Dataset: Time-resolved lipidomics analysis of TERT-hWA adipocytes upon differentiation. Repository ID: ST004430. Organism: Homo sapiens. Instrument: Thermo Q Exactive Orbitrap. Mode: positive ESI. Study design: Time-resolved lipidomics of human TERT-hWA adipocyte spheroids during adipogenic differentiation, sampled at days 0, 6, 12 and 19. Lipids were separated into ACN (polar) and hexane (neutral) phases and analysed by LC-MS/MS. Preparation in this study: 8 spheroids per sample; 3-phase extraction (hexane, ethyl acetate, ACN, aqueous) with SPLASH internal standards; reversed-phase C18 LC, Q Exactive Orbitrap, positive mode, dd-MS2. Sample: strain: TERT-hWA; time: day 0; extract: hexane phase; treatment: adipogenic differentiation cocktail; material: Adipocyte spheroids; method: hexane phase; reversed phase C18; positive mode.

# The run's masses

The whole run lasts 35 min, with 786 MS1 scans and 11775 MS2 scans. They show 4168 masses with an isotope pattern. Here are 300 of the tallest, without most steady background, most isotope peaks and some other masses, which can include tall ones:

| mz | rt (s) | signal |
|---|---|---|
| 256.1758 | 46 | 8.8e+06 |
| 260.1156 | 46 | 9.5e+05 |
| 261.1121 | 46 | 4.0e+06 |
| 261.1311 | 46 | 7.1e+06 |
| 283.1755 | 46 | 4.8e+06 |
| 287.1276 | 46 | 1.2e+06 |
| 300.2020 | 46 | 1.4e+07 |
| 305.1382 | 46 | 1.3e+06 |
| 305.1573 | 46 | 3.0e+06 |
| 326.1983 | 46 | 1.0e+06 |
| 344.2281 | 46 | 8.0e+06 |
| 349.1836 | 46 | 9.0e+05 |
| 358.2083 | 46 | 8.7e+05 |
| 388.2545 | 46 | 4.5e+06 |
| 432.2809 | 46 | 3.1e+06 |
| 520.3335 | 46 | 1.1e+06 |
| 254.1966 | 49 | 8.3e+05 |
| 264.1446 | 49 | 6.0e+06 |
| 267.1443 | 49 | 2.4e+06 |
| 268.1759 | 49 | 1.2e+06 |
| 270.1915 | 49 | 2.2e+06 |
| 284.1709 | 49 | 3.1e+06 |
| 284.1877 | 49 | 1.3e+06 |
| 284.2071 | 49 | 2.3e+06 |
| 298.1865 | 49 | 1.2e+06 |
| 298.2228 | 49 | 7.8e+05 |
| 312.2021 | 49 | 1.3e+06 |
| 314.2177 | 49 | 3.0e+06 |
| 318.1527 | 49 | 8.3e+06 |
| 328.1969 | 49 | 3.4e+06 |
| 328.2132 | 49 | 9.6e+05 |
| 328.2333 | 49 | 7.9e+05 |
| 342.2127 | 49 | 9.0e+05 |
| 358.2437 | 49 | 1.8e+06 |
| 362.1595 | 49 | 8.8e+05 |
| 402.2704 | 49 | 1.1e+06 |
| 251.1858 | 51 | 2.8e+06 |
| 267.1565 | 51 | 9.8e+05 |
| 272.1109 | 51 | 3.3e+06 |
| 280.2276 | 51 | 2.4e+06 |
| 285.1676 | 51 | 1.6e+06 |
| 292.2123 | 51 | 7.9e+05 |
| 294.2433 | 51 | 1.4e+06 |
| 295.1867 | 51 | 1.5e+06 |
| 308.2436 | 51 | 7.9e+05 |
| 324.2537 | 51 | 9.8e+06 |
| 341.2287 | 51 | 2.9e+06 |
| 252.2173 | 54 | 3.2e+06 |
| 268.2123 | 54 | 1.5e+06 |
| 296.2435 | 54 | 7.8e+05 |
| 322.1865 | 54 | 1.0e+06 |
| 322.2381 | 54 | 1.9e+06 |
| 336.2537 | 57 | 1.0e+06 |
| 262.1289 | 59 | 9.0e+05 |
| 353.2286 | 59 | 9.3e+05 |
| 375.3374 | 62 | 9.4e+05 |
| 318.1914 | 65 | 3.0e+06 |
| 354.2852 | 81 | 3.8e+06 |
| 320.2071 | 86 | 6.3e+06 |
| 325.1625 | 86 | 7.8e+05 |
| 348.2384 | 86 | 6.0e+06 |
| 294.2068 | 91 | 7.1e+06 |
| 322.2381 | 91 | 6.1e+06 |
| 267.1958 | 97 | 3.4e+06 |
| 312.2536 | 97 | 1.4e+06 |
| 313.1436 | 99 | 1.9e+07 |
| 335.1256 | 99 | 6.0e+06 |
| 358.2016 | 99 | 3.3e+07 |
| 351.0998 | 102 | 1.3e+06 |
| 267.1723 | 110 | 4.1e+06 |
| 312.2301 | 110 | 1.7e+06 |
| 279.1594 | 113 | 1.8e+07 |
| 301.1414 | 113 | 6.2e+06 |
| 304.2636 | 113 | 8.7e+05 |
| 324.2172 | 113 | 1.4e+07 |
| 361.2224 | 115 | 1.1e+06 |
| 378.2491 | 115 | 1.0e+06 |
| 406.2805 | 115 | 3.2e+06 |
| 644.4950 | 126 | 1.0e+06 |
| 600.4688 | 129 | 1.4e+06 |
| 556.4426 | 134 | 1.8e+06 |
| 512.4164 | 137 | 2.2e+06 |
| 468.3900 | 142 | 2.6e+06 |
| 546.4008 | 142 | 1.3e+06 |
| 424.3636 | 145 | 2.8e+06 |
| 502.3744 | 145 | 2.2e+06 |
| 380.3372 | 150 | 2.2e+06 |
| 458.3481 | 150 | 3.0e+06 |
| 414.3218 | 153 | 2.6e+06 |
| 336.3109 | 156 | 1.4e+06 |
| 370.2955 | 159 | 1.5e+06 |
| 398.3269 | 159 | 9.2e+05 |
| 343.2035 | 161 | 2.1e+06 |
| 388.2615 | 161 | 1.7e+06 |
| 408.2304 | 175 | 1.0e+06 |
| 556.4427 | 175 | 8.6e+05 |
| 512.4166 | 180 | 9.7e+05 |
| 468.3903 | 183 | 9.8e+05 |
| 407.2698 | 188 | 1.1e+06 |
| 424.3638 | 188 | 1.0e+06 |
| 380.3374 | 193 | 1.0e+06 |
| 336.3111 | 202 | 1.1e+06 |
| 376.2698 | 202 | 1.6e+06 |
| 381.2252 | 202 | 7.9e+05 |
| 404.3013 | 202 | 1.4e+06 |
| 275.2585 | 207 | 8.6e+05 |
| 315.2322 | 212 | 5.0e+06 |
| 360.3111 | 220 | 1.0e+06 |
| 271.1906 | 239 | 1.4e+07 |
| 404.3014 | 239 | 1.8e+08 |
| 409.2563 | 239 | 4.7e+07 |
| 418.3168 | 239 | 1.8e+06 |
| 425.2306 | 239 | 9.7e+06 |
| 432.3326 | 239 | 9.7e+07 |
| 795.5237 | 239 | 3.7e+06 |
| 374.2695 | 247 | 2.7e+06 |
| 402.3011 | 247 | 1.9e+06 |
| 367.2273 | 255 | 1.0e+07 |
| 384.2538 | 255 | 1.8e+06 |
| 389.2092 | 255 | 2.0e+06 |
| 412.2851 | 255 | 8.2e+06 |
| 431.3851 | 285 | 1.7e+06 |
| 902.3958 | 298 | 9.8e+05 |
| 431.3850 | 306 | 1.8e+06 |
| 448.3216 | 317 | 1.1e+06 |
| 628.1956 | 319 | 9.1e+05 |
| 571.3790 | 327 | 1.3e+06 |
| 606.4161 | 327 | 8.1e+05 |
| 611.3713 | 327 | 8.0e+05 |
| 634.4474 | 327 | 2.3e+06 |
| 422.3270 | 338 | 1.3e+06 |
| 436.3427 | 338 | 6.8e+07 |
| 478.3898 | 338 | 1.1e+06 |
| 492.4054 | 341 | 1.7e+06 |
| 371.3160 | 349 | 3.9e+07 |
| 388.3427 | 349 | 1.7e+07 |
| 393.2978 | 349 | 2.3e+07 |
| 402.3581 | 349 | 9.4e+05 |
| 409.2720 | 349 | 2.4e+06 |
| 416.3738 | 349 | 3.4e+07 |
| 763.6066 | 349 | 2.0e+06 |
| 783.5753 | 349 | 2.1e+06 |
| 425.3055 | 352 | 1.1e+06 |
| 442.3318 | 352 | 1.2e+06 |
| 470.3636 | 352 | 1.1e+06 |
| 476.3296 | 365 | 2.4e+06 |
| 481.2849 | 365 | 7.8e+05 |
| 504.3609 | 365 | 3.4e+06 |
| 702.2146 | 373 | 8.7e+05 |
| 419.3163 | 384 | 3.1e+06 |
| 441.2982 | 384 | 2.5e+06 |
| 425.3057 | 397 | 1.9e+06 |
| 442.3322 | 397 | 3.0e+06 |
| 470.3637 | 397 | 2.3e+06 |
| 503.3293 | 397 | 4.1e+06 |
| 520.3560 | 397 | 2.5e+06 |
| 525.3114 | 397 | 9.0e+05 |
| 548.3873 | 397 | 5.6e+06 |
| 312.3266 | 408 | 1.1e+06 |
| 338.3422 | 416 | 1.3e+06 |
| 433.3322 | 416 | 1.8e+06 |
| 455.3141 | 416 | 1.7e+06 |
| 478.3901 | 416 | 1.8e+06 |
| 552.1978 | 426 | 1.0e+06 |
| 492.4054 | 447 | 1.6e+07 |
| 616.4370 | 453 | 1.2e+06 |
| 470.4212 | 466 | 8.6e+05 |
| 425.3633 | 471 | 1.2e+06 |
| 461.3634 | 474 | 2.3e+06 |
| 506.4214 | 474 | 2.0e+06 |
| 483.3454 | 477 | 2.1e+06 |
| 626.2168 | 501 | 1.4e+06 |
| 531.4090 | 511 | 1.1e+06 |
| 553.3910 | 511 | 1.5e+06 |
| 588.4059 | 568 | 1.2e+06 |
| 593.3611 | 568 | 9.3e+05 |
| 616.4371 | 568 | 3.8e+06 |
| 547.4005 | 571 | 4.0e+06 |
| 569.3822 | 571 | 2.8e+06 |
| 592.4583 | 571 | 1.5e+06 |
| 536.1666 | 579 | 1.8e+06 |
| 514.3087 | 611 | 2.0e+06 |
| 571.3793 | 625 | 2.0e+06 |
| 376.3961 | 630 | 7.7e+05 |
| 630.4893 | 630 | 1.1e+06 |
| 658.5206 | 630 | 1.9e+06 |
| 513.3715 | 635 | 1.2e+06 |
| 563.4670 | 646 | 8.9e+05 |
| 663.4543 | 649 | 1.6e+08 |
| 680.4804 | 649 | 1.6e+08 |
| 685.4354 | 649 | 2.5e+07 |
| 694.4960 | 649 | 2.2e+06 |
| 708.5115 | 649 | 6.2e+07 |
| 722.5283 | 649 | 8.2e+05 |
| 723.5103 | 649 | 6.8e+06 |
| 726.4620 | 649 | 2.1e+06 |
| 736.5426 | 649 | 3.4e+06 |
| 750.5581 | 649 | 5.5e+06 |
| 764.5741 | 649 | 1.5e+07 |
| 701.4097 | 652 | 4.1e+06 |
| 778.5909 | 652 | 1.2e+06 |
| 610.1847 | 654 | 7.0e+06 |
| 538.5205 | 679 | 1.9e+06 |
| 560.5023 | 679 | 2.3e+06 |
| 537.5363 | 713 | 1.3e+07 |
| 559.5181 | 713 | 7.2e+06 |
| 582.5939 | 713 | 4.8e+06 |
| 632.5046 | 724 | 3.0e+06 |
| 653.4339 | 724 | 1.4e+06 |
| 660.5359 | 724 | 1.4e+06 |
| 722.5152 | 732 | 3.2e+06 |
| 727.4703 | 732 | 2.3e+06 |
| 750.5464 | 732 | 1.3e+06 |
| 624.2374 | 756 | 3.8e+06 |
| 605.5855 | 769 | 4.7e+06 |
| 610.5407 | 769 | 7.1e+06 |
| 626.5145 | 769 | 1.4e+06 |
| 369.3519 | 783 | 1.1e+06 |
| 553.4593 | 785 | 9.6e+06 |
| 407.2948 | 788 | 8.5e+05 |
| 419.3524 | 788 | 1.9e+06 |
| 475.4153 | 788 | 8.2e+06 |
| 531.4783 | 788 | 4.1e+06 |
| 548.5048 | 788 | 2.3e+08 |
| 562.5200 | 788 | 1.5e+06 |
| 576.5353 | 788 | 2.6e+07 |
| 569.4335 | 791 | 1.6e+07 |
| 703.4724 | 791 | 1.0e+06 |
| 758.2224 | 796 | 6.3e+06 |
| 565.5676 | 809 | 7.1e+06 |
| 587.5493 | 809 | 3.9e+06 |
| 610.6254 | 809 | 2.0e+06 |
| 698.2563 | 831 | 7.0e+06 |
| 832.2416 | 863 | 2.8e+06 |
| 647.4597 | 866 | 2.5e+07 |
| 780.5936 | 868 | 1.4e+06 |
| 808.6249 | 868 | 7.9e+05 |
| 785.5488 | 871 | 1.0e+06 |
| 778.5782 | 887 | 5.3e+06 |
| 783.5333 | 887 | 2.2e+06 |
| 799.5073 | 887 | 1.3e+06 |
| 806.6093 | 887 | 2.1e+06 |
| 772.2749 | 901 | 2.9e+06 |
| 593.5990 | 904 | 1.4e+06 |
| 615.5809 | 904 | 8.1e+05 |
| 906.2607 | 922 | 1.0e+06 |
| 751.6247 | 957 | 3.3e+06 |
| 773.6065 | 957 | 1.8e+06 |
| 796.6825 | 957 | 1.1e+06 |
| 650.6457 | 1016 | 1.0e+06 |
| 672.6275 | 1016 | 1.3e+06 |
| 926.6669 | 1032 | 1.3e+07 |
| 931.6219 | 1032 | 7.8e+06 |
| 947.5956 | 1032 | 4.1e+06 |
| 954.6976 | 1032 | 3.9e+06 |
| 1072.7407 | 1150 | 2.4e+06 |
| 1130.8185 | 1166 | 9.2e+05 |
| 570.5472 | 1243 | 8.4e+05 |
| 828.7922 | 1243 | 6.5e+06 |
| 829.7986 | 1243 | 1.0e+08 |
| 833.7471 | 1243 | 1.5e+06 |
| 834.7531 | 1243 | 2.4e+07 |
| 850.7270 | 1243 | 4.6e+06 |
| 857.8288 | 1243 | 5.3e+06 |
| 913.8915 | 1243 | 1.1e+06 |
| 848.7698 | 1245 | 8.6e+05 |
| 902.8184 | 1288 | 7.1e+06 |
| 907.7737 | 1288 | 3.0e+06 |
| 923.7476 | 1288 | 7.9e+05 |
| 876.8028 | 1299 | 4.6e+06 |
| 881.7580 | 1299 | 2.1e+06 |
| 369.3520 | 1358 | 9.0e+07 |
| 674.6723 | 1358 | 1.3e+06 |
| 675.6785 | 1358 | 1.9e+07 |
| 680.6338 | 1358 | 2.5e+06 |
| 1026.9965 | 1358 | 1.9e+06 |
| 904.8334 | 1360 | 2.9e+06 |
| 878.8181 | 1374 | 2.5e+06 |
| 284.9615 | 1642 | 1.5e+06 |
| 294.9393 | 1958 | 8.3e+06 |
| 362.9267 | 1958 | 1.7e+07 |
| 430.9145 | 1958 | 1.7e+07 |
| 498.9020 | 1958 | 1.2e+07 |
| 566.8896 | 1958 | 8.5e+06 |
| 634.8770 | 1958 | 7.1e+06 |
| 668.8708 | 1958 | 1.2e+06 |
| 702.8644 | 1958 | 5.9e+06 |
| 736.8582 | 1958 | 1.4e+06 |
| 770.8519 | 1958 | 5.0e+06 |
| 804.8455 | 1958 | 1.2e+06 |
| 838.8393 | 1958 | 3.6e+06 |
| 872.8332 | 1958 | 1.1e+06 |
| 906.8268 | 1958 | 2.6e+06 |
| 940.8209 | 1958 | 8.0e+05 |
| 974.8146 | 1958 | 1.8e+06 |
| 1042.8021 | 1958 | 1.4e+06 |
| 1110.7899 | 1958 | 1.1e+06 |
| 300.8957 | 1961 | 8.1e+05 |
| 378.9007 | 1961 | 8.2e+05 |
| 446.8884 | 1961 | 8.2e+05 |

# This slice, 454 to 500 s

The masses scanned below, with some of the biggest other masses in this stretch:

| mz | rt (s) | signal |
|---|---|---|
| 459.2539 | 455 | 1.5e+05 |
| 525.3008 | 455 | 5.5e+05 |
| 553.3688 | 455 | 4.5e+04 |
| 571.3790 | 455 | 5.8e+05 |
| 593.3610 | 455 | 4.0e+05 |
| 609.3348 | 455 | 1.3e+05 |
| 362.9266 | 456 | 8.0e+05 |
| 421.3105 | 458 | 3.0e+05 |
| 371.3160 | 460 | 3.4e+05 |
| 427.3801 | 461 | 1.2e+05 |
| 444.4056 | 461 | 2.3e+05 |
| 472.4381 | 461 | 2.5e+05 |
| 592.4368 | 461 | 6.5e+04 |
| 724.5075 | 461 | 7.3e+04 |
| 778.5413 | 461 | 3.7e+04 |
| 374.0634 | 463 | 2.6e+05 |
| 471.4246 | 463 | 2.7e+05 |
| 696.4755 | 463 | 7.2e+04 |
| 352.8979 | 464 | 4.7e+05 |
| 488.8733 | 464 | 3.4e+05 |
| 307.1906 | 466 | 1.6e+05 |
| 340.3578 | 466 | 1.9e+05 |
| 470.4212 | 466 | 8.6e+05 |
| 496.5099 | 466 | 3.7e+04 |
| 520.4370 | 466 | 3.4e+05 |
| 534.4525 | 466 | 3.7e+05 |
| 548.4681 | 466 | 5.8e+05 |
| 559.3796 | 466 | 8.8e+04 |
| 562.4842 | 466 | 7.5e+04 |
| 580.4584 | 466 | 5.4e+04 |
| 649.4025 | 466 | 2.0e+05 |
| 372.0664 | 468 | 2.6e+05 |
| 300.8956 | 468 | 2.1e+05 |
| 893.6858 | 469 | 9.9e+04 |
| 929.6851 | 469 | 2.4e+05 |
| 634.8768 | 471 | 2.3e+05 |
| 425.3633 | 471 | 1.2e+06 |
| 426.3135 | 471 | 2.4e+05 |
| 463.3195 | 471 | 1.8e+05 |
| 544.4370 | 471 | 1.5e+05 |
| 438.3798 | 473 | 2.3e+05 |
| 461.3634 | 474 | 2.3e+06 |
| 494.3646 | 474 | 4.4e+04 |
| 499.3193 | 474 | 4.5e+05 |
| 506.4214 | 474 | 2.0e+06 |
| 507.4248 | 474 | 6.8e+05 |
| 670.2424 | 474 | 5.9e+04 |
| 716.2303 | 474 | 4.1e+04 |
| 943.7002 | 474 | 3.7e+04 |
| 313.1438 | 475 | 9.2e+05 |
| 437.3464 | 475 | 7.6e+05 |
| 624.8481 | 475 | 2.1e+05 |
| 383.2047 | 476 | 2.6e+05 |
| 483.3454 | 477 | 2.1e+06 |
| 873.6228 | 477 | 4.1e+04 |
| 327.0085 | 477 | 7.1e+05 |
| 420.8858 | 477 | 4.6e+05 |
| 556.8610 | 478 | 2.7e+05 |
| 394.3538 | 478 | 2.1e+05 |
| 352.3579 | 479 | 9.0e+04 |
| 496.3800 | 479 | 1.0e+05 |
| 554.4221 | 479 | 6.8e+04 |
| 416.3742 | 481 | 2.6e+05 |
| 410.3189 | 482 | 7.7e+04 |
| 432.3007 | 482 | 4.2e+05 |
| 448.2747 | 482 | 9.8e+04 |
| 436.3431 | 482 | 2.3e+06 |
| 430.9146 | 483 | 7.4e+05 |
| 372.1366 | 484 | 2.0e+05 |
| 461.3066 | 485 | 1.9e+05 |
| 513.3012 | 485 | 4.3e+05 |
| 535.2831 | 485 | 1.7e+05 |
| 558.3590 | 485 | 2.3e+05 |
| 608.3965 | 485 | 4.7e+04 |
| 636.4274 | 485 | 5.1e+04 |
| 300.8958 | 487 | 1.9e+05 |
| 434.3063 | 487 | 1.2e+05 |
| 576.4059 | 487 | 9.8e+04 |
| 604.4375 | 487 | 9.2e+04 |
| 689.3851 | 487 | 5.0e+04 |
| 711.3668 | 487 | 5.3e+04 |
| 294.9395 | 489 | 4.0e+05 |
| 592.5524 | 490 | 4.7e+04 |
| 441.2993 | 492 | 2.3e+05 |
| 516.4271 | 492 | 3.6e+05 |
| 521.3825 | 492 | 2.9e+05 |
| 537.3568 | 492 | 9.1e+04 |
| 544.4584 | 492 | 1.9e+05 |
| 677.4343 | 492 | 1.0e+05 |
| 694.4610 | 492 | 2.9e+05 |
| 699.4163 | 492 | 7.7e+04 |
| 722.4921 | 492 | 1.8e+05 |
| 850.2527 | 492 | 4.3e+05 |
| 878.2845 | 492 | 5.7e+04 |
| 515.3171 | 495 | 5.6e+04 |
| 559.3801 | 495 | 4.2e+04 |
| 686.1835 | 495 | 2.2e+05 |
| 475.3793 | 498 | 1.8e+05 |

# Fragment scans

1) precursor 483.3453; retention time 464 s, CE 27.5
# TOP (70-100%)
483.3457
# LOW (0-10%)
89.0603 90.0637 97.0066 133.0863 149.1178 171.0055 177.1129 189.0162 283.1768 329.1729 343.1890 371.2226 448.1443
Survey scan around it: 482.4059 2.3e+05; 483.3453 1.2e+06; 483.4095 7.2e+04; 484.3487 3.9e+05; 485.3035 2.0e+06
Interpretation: [M+Na]+ of C29H48O4; a weak lead is 1-O-decyl 2-O-(9-methyldecyl) benzene-1,2-dicarboxylate, CCCCCCCCCCOC(=O)c1ccccc1C(=O)OCCCCCCCCC(C)C or something close to it. Class: Benzene and substituted derivatives.
Assigned peaks:
- 149.1178: C7H17O3+
- 189.0162: C8H6NaO4+
- 329.1729: C18H26NaO4+
- 343.1890: C19H28NaO4+
- 483.3457: C29H48NaO4+ (precursor)

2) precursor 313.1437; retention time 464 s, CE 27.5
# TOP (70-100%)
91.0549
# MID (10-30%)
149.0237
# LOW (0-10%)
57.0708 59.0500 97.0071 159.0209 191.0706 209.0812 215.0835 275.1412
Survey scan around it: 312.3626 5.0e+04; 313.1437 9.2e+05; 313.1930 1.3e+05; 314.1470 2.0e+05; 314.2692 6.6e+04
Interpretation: Likely Benzyl butyl phthalate, CCCCOC(=O)c1ccccc1C(=O)OCc1ccccc1 or a close isomer (C19H20O4, [M+H]+). Class: Benzene and substituted derivatives.
Assigned peaks:
- 91.0549: C7H7+
- 149.0237: C8H5O3+
- 209.0812: C11H13O4+

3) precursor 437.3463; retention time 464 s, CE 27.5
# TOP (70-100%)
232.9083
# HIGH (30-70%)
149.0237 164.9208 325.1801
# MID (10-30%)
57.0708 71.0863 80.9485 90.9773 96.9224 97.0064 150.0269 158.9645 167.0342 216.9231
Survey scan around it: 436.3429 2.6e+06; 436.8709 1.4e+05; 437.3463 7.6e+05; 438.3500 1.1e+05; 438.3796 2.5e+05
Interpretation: Ion formula C26H46NO4+; adduct and structure open. The selected precursor is its M+1 isotope peak.

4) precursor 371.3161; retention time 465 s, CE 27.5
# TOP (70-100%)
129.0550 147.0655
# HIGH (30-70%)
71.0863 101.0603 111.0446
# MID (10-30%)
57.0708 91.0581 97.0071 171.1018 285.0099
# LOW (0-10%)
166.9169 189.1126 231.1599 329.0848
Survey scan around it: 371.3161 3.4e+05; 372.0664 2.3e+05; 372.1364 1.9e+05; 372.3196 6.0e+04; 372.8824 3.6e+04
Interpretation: [M+H]+ of C22H42O4, probably Di(2-ethylhexyl) adipate, CCCCC(CC)COC(=O)CCCCC(=O)OCC(CC)CCCC. Class: Fatty Acyls.
Ranked candidates for C22H42O4 [M+H]+:
- 86% Di(2-ethylhexyl) adipate, CCCCC(CC)COC(=O)CCCCC(=O)OCC(CC)CCCC
- 14% not listed
Assigned peaks:
- 57.0708: C4H9+ from *CCCC
- 71.0863: C5H11+
- 101.0603: C5H9O2+
- 111.0446: C6H7O2+
- 129.0550: C6H9O3+
- 147.0655: C6H11O4+
- 171.1018: C9H15O3+
- 189.1126: C9H17O4+
- 231.1599: C12H23O4+

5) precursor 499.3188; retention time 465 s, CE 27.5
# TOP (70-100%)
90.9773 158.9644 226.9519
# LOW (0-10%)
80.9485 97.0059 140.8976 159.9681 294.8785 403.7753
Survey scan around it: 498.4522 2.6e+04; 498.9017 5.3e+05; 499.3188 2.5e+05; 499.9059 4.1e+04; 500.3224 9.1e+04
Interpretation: Elutes with scan 1, and the two masses fit one molecule, C29H48O4, as [M+Na]+ there and [M+K]+ here. The ion is then C29H48KO4+.

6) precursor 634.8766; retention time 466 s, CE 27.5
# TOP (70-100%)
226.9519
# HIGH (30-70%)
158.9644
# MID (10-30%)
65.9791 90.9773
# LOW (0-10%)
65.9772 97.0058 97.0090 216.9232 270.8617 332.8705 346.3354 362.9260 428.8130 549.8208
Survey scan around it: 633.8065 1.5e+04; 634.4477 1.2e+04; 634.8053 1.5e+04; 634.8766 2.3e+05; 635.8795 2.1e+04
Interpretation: Likely salt cluster ion.

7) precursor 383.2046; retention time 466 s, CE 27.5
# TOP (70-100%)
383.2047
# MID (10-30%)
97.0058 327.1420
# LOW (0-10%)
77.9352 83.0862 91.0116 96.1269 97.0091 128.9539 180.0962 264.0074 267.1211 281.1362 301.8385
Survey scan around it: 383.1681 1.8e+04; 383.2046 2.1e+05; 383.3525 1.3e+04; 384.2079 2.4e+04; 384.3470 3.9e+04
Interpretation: [M+Na]+ of C18H32O7, probably Tributyl citrate, CCCCOC(=O)CC(O)(CC(=O)OCCCC)C(=O)OCCCC.

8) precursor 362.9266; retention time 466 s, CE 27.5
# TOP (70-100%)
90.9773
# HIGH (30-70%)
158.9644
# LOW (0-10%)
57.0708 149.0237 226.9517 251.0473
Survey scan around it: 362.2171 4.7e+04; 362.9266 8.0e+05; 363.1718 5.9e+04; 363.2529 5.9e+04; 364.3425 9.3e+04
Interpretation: Likely salt cluster ion.

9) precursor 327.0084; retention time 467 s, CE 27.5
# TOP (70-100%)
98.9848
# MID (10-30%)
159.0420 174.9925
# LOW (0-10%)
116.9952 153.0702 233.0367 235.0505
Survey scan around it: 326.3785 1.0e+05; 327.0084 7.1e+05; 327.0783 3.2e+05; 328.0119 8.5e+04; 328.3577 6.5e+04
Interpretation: Ion formula probably C9H19Cl3O4P+.

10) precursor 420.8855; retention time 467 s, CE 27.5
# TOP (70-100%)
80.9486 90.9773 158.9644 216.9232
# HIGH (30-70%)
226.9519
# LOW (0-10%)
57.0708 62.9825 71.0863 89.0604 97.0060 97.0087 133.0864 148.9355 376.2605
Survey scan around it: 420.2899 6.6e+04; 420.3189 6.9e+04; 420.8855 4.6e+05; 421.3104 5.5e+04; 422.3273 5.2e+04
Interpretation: Likely inorganic or metal-containing ion.

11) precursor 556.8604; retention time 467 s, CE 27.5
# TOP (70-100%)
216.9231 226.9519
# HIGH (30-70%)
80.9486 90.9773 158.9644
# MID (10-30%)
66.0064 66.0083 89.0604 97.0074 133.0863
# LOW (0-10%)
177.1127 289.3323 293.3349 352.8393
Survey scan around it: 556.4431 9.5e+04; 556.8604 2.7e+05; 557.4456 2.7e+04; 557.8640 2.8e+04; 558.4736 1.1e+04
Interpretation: Likely inorganic or metal-containing ion.

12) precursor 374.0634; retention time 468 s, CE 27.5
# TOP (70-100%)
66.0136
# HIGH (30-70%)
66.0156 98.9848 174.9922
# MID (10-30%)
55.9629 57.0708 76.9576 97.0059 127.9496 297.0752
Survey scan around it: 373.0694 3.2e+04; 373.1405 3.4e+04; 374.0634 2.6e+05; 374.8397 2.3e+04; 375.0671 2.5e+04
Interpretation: Likely inorganic or metal-containing ion. This scan alone may not settle the call.

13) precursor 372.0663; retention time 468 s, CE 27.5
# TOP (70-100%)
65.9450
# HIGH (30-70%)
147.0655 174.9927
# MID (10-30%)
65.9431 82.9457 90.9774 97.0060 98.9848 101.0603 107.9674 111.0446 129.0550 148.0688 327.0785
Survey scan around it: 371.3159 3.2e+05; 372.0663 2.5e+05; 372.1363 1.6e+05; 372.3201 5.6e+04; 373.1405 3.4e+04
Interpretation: Fragments with one fitting formula: 147.0655 C6H11O4+, 129.0550 C6H9O3+, 111.0446 C6H7O2+, 101.0603 C5H9O2+. The spectrum may be mixed.

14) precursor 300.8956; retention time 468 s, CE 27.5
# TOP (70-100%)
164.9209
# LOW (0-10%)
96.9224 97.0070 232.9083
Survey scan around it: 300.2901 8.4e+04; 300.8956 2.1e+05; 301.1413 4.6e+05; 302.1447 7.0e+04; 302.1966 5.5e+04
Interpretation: Likely inorganic or metal-containing ion. The spectrum may be mixed.

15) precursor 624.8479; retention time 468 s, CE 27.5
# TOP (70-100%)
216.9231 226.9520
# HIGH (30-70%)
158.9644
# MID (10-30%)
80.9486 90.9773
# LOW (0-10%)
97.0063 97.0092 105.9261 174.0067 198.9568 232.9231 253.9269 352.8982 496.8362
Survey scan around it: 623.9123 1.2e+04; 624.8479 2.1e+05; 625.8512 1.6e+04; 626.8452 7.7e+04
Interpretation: Likely inorganic or metal-containing ion.

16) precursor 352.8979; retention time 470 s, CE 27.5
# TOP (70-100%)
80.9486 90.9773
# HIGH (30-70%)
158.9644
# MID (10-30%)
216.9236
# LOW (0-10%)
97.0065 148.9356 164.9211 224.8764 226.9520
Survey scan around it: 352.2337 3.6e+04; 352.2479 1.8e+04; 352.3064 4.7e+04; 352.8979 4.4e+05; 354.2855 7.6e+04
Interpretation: Likely inorganic or metal-containing ion.

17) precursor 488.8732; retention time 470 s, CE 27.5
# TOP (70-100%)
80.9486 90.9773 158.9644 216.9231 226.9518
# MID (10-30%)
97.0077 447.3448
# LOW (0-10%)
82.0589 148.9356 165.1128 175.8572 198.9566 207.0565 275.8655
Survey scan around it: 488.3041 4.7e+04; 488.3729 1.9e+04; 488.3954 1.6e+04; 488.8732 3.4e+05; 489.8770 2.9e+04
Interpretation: Likely inorganic or metal-containing ion.

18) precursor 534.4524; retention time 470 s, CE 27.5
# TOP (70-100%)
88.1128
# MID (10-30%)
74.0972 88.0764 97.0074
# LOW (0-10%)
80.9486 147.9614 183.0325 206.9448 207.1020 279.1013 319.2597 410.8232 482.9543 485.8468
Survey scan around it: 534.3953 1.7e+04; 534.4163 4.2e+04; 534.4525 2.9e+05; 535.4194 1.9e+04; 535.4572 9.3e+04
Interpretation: Ion formula probably C33H60NO4+.
Assigned peaks:
- 207.1020: C12H15O3+

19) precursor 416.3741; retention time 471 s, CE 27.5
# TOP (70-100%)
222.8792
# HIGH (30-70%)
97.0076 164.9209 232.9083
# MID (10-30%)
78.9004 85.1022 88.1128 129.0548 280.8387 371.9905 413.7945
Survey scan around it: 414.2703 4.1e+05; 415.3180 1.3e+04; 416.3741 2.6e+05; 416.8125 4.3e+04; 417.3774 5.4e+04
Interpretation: Ion formula probably C24H50NO4+. This scan alone may not settle the call. Much of the strong signal is not assigned to this ion.

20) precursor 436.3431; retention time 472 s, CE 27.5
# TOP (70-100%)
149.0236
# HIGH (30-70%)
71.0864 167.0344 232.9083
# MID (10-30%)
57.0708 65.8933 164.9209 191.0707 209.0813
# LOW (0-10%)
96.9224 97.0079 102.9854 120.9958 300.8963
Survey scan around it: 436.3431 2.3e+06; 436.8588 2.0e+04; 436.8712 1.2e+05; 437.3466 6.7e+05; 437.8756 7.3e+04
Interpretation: [M+NH4]+ of C26H42O4; a weak lead is Diisononyl phthalate, CC(C)CCCCCCOC(=O)c1ccccc1C(=O)OCCCCCCC(C)C or something close to it. Class: Benzene and substituted derivatives.
Ranked candidates for C26H42O4 [M+NH4]+:
- 27% Diisononyl phthalate, CC(C)CCCCCCOC(=O)c1ccccc1C(=O)OCCCCCCC(C)C
- 3% 3-O-pentadecyl 1-O-propyl benzene-1,3-dicarboxylate, CCCCCCCCCCCCCCCOC(=O)c1cccc(C(=O)OCCC)c1
- 3% Dinonyl phthalate, CCCCCCCCCOC(=O)c1ccccc1C(=O)OCCCCCCCCC
- 3% Octyl decyl phthalate, CCCCCCCCCCOC(=O)c1ccccc1C(=O)OCCCCCCCC
- 64% not listed
Assigned peaks:
- 57.0708: C4H9+
- 71.0864: C5H11+
- 149.0236: C8H5O3+
- 167.0344: C8H7O4+
- 191.0707: C11H11O3+
- 209.0813: C11H13O4+

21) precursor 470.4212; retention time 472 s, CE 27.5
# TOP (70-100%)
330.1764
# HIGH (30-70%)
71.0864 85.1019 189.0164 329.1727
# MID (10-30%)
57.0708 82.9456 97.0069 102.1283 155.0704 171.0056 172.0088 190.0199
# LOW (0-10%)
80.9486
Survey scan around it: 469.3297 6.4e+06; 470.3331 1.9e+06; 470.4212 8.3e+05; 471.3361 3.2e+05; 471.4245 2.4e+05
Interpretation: Ion formula probably C28H56NO4+. This scan alone may not settle the call. The spectrum may be mixed.

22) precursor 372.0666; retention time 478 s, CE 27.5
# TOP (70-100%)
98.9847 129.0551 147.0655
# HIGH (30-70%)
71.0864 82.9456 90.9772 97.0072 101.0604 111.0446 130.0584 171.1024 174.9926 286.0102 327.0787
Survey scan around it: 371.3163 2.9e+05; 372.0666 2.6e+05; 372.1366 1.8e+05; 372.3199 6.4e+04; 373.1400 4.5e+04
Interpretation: Ranked ion formulas (unconfirmed): C15H19NO6PS+ 0.11. Fragments with one fitting formula: 171.1024 C9H15O3+, 147.0655 C6H11O4+, 129.0551 C6H9O3+, 111.0446 C6H7O2+, 101.0604 C5H9O2+. The spectrum may be mixed.

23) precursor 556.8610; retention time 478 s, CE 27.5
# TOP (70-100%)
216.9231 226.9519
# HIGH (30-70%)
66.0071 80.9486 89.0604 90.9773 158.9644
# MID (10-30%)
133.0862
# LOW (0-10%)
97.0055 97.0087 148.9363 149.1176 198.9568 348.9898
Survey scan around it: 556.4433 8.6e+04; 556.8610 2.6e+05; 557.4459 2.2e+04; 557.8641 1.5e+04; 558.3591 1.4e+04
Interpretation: Likely inorganic or metal-containing ion.

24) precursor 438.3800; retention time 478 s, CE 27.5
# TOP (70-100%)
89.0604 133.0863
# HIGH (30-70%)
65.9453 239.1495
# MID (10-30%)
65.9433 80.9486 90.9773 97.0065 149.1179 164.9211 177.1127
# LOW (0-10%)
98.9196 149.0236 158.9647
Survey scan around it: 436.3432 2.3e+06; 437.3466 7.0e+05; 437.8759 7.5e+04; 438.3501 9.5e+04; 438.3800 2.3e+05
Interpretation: C23H52NO6+; most likely C23H48O6 as [M+NH4]+. No structure assigned. Class: Organooxygen compounds.
Ranked candidates for C23H48O6 [M+NH4]+:
- 20% 2-[2-[2-[2-(2-tridecoxyethoxy)ethoxy]ethoxy]ethoxy]ethanol, CCCCCCCCCCCCCOCCOCCOCCOCCOCCO
- 8% CCCCCCCCCCCC(C)OCCOCCOCCOCCOCCO (in silico)
- 72% not listed
Assigned peaks:
- 149.1179: C7H17O3+
- 239.1495: C10H23O6+

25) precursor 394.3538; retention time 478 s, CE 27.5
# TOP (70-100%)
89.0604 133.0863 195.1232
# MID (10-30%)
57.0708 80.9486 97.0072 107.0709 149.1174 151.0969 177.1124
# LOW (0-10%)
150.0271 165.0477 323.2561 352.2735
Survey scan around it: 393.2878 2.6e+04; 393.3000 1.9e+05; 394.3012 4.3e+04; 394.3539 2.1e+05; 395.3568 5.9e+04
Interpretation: Fragments with one fitting formula: 151.0969 C6H15O4+, 149.1174 C7H17O3+, 133.0863 C6H13O3+, 107.0709 C4H11O3+, 89.0604 C4H9O2+.

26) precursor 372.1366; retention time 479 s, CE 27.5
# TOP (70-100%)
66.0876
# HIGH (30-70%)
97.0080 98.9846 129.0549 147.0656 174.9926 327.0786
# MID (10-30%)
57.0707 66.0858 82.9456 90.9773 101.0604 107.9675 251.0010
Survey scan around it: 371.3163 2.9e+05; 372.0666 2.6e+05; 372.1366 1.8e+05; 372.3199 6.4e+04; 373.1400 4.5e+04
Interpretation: Mass differences fit C2H7N to 327.0786. Fragments with one fitting formula: 147.0656 C6H11O4+, 129.0549 C6H9O3+, 101.0604 C5H9O2+. The spectrum may be mixed.

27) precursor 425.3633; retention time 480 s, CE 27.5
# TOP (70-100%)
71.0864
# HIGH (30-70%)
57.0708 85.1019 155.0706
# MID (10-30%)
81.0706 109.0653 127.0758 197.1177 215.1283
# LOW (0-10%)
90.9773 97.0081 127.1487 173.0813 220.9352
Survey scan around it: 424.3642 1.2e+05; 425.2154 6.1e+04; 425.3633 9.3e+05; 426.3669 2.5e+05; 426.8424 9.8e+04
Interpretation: [M+H]+ of C26H48O4, probably DINCH, CC(C)CCCCCCOC(=O)C1CCCCC1C(=O)OCCCCCCC(C)C.
Ranked candidates for C26H48O4 [M+H]+:
- 81% DINCH, CC(C)CCCCCCOC(=O)C1CCCCC1C(=O)OCCCCCCC(C)C
- 19% not listed
Assigned peaks:
- 57.0708: C4H9+ from *CC(C)C
- 71.0864: C5H11+ from *CCC(C)C
- 81.0706: C6H9+
- 85.1019: C6H13+ from *CCCC(C)C
- 109.0653: C7H9O+
- 127.0758: C7H11O2+
- 155.0706: C8H11O3+
- 197.1177: C11H17O3+
- 215.1283: C11H19O4+

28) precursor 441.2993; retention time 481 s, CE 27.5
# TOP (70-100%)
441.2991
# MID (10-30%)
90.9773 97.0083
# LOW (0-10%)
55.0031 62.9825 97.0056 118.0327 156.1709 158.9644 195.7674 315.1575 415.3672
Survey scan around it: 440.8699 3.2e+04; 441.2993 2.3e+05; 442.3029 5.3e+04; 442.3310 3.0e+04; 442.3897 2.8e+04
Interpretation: Ion formula C26H42NaO4+; adduct and structure open.

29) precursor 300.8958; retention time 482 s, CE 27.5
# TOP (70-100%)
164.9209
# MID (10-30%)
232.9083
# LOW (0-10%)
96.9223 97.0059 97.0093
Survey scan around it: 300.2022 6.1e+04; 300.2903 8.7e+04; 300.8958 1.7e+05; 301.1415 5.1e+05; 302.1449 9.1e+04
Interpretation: Likely inorganic or metal-containing ion. The spectrum may be mixed.

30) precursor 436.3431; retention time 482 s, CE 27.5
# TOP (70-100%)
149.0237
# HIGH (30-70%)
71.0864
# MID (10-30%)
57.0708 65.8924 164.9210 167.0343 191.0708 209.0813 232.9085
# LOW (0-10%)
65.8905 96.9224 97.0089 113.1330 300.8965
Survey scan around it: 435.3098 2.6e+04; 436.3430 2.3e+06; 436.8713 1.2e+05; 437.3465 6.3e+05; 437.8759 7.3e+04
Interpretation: [M+NH4]+ of C26H42O4; a weak lead is Diisononyl phthalate, CC(C)CCCCCCOC(=O)c1ccccc1C(=O)OCCCCCCC(C)C or something close to it. Class: Benzene and substituted derivatives.
Ranked candidates for C26H42O4 [M+NH4]+:
- 27% Diisononyl phthalate, CC(C)CCCCCCOC(=O)c1ccccc1C(=O)OCCCCCCC(C)C
- 3% 3-O-pentadecyl 1-O-propyl benzene-1,3-dicarboxylate, CCCCCCCCCCCCCCCOC(=O)c1cccc(C(=O)OCCC)c1
- 3% Dinonyl phthalate, CCCCCCCCCOC(=O)c1ccccc1C(=O)OCCCCCCCCC
- 3% Octyl decyl phthalate, CCCCCCCCCCOC(=O)c1ccccc1C(=O)OCCCCCCCC
- 64% not listed
Assigned peaks:
- 57.0708: C4H9+
- 71.0864: C5H11+
- 113.1330: C8H17+
- 149.0237: C8H5O3+
- 167.0343: C8H7O4+
- 191.0708: C11H11O3+
- 209.0813: C11H13O4+

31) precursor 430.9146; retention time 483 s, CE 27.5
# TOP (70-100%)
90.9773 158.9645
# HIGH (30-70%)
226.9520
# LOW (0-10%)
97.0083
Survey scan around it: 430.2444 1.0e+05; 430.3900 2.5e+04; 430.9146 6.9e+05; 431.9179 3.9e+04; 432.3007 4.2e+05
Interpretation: Likely salt cluster ion.

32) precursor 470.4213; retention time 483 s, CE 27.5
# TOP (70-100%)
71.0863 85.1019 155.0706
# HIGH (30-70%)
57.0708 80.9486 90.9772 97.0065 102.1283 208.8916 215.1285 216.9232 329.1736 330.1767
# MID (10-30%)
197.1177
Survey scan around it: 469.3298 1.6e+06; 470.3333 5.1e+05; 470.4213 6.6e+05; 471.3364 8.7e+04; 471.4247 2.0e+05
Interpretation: Ion formula C28H56NO4+; adduct and structure open.

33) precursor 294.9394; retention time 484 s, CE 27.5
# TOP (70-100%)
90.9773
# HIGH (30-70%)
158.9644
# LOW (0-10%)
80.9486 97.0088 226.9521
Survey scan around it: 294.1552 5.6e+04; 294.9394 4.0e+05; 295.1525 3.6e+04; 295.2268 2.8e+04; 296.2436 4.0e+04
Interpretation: Likely salt cluster ion.

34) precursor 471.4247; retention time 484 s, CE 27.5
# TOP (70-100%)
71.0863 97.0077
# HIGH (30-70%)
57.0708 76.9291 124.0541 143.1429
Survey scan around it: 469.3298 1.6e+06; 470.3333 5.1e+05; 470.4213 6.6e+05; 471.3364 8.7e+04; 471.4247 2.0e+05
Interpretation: Ion formula C28H56NO4+; adduct and structure open. The selected precursor is its M+1 isotope peak.

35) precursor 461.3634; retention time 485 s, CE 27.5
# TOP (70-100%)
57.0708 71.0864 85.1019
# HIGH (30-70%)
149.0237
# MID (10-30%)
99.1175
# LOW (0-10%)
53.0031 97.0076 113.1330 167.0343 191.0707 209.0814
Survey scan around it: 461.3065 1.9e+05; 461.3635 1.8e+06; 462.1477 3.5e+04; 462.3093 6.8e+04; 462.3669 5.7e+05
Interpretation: This mass peaks at the same time as that of scan 1, and together they fit one molecule, C29H48O4, as [M+Na]+ there and [M+H]+ here. Without that clue: [M+H]+ of C29H48O4; a weak lead is CC(C)CCCCCCCCOC(=O)c1ccccc1C(=O)OCCCCCCCC(C)C or something close to it. Class: Benzene and substituted derivatives.
Ranked candidates for C29H48O4 [M+H]+:
- 16% CC(C)CCCCCCCCOC(=O)c1ccccc1C(=O)OCCCCCCCC(C)C
- 8% 1-O-decyl 2-O-undecyl benzene-1,2-dicarboxylate, CCCCCCCCCCCOC(=O)c1ccccc1C(=O)OCCCCCCCCCC
- 5% CC(C)CCCCCCCCCCOC(=O)c1ccccc1C(=O)OCCCCCC(C)C
- 4% 1-O-decyl 2-O-(9-methyldecyl) benzene-1,2-dicarboxylate, CCCCCCCCCCOC(=O)c1ccccc1C(=O)OCCCCCCCCC(C)C
- 3% 2-O-(8-methylnonyl) 1-O-undecyl benzene-1,2-dicarboxylate, CCCCCCCCCCCOC(=O)c1ccccc1C(=O)OCCCCCCCC(C)C
- 64% not listed
Assigned peaks:
- 57.0708: C4H9+
- 71.0864: C5H11+
- 85.1019: C6H13+
- 99.1175: C7H15+
- 149.0237: C8H5O3+
- 167.0343: C8H7O4+
- 191.0707: C11H11O3+
- 209.0814: C11H13O4+

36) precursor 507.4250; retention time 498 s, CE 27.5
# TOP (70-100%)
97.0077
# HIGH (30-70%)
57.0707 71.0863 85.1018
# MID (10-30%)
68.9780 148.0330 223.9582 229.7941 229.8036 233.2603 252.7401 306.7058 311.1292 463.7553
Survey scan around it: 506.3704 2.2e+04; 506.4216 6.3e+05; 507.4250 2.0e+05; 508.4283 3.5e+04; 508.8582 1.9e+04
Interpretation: Ion formula C31H56NO4+; adduct and structure open. The selected precursor is its M+1 isotope peak.

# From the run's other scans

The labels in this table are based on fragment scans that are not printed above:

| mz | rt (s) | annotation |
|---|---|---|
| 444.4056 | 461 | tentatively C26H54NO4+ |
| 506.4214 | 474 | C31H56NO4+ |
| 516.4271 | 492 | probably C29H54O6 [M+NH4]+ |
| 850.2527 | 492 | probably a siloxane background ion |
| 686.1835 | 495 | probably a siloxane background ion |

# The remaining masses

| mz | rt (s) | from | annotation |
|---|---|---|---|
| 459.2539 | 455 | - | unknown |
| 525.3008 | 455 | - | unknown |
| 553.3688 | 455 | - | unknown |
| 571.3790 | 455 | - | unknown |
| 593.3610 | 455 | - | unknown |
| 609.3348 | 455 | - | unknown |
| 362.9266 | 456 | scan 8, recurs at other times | probably a salt cluster ion (perhaps background, or a peak's tail) |
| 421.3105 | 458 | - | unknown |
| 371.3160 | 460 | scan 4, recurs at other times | likely Di(2-ethylhexyl) adipate, C22H42O4 [M+H]+, usually a lab contaminant (perhaps background, or a peak's tail) |
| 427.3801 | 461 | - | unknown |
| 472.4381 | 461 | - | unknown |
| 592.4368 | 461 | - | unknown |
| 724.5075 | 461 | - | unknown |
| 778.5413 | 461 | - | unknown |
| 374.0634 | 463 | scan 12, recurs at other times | probably an inorganic or metal-containing ion (perhaps background, or a peak's tail) |
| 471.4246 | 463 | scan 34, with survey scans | probably an isotope peak of 470.4212 |
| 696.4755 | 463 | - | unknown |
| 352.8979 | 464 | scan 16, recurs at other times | probably an inorganic or metal-containing ion (perhaps background, or a peak's tail) |
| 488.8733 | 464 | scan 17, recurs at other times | probably an inorganic or metal-containing ion (perhaps background, or a peak's tail) |
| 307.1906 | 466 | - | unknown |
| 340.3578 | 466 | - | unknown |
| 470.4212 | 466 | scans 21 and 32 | tentatively C28H56NO4+ (the spectrum may be mixed) |
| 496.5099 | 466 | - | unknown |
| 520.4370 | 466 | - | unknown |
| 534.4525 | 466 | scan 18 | tentatively C33H60NO4+ |
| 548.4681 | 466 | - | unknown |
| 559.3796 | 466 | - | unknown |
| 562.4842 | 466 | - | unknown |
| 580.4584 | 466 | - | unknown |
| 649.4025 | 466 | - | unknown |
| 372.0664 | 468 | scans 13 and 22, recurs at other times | unknown (perhaps background, or a peak's tail) |
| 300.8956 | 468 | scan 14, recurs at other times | probably an inorganic or metal-containing ion (perhaps background, or a peak's tail) |
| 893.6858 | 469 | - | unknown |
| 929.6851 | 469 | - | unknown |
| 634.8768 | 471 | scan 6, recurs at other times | probably a salt cluster ion (perhaps background, or a peak's tail) |
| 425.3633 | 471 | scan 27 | likely DINCH, C26H48O4 [M+H]+, usually a lab contaminant |
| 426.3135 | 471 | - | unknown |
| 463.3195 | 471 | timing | probably [M+K]+ of the molecule that gives 425.3633 (likely DINCH), usually a lab contaminant |
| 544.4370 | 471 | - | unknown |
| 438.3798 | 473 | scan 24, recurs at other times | probably C23H48O6 [M+NH4]+ (perhaps background, or a peak's tail) |
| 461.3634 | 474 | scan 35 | tentatively CC(C)CCCCCCCCOC(=O)c1ccccc1C(=O)OCCCCCCCC(C)C or an isomer, C29H48O4 [M+H]+, usually a lab contaminant |
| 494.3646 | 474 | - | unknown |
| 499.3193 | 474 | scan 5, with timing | probably [M+K]+ of the molecule that gives 461.3634 (C29H48O4), usually a lab contaminant |
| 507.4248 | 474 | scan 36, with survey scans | probably an isotope peak of 506.4214 |
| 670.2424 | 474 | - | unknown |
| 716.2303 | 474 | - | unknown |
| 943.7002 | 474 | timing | probably [2M+Na]+ of the molecule that gives 461.3634 (C29H48O4), usually a lab contaminant |
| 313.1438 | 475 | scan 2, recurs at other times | likely Benzyl butyl phthalate or an isomer, C19H20O4 [M+H]+, usually a lab contaminant (perhaps background, or a peak's tail) |
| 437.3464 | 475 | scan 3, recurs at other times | perhaps an isotope peak of C26H46NO4+ (perhaps background, or a peak's tail) |
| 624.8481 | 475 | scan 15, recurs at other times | probably an inorganic or metal-containing ion (perhaps background, or a peak's tail) |
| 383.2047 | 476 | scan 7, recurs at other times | likely Tributyl citrate, C18H32O7 [M+Na]+, usually a lab contaminant (perhaps background, or a peak's tail) |
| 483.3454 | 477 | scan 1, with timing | tentatively 1-O-decyl 2-O-(9-methyldecyl) benzene-1,2-dicarboxylate or an isomer, C29H48O4 [M+Na]+, usually a lab contaminant, though it may just be [M+Na]+ of the molecule that gives 461.3634 (C29H48O4), usually a lab contaminant |
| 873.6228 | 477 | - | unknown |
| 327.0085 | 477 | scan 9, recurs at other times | tentatively C9H19Cl3O4P+ (perhaps background, or a peak's tail) |
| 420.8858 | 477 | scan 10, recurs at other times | probably an inorganic or metal-containing ion (perhaps background, or a peak's tail) |
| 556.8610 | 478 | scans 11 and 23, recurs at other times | probably an inorganic or metal-containing ion (perhaps background, or a peak's tail) |
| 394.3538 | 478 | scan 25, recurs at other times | unknown (perhaps background, or a peak's tail) |
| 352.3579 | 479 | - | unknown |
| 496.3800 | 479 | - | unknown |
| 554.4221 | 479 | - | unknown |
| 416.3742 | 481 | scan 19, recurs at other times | tentatively C24H50NO4+ (the spectrum may be mixed) (perhaps background, or a peak's tail) |
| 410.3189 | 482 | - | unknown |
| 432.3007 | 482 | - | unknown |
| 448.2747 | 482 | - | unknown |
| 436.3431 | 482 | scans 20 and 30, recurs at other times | tentatively Diisononyl phthalate or an isomer, C26H42O4 [M+NH4]+, usually a lab contaminant (perhaps background, or a peak's tail) |
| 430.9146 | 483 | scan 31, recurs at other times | probably a salt cluster ion (perhaps background, or a peak's tail) |
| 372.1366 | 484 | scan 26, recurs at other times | unknown (perhaps background, or a peak's tail) |
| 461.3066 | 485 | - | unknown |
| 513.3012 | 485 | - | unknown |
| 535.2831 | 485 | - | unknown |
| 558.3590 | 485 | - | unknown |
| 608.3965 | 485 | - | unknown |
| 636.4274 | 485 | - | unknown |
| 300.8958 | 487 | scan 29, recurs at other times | probably an inorganic or metal-containing ion (perhaps background, or a peak's tail) |
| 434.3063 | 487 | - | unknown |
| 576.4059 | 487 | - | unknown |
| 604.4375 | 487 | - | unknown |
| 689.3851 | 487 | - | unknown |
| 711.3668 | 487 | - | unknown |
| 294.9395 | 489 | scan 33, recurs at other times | probably a salt cluster ion (perhaps background, or a peak's tail) |
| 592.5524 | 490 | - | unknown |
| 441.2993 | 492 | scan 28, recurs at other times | probably C26H42NaO4+ (perhaps background, or a peak's tail) |
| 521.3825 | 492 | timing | probably [M+Na]+ of the molecule that gives 516.4271 (C29H54O6) |
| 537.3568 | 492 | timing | probably [M+K]+ of the molecule that gives 516.4271 (C29H54O6) |
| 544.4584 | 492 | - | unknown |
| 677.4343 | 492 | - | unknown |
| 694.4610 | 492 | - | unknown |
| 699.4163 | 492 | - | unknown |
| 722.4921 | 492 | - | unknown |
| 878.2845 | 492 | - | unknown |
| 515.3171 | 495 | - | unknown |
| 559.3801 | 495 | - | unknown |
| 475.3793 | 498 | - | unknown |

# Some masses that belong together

- At 471 s, 2 masses probably come from one molecule, likely DINCH (C26H48O4), usually a lab contaminant: 425.3633 [M+H]+ and 463.3195 [M+K]+.
- At 474 s, 3 masses probably come from one molecule, tentatively CC(C)CCCCCCCCOC(=O)c1ccccc1C(=O)OCCCCCCCC(C)C or an isomer (C29H48O4), usually a lab contaminant: 461.3634 [M+H]+, 499.3193 [M+K]+ and 943.7002 [2M+Na]+.
- At 492 s, 3 masses probably come from one molecule, C29H54O6: 516.4271 [M+NH4]+, 521.3825 [M+Na]+ and 537.3568 [M+K]+.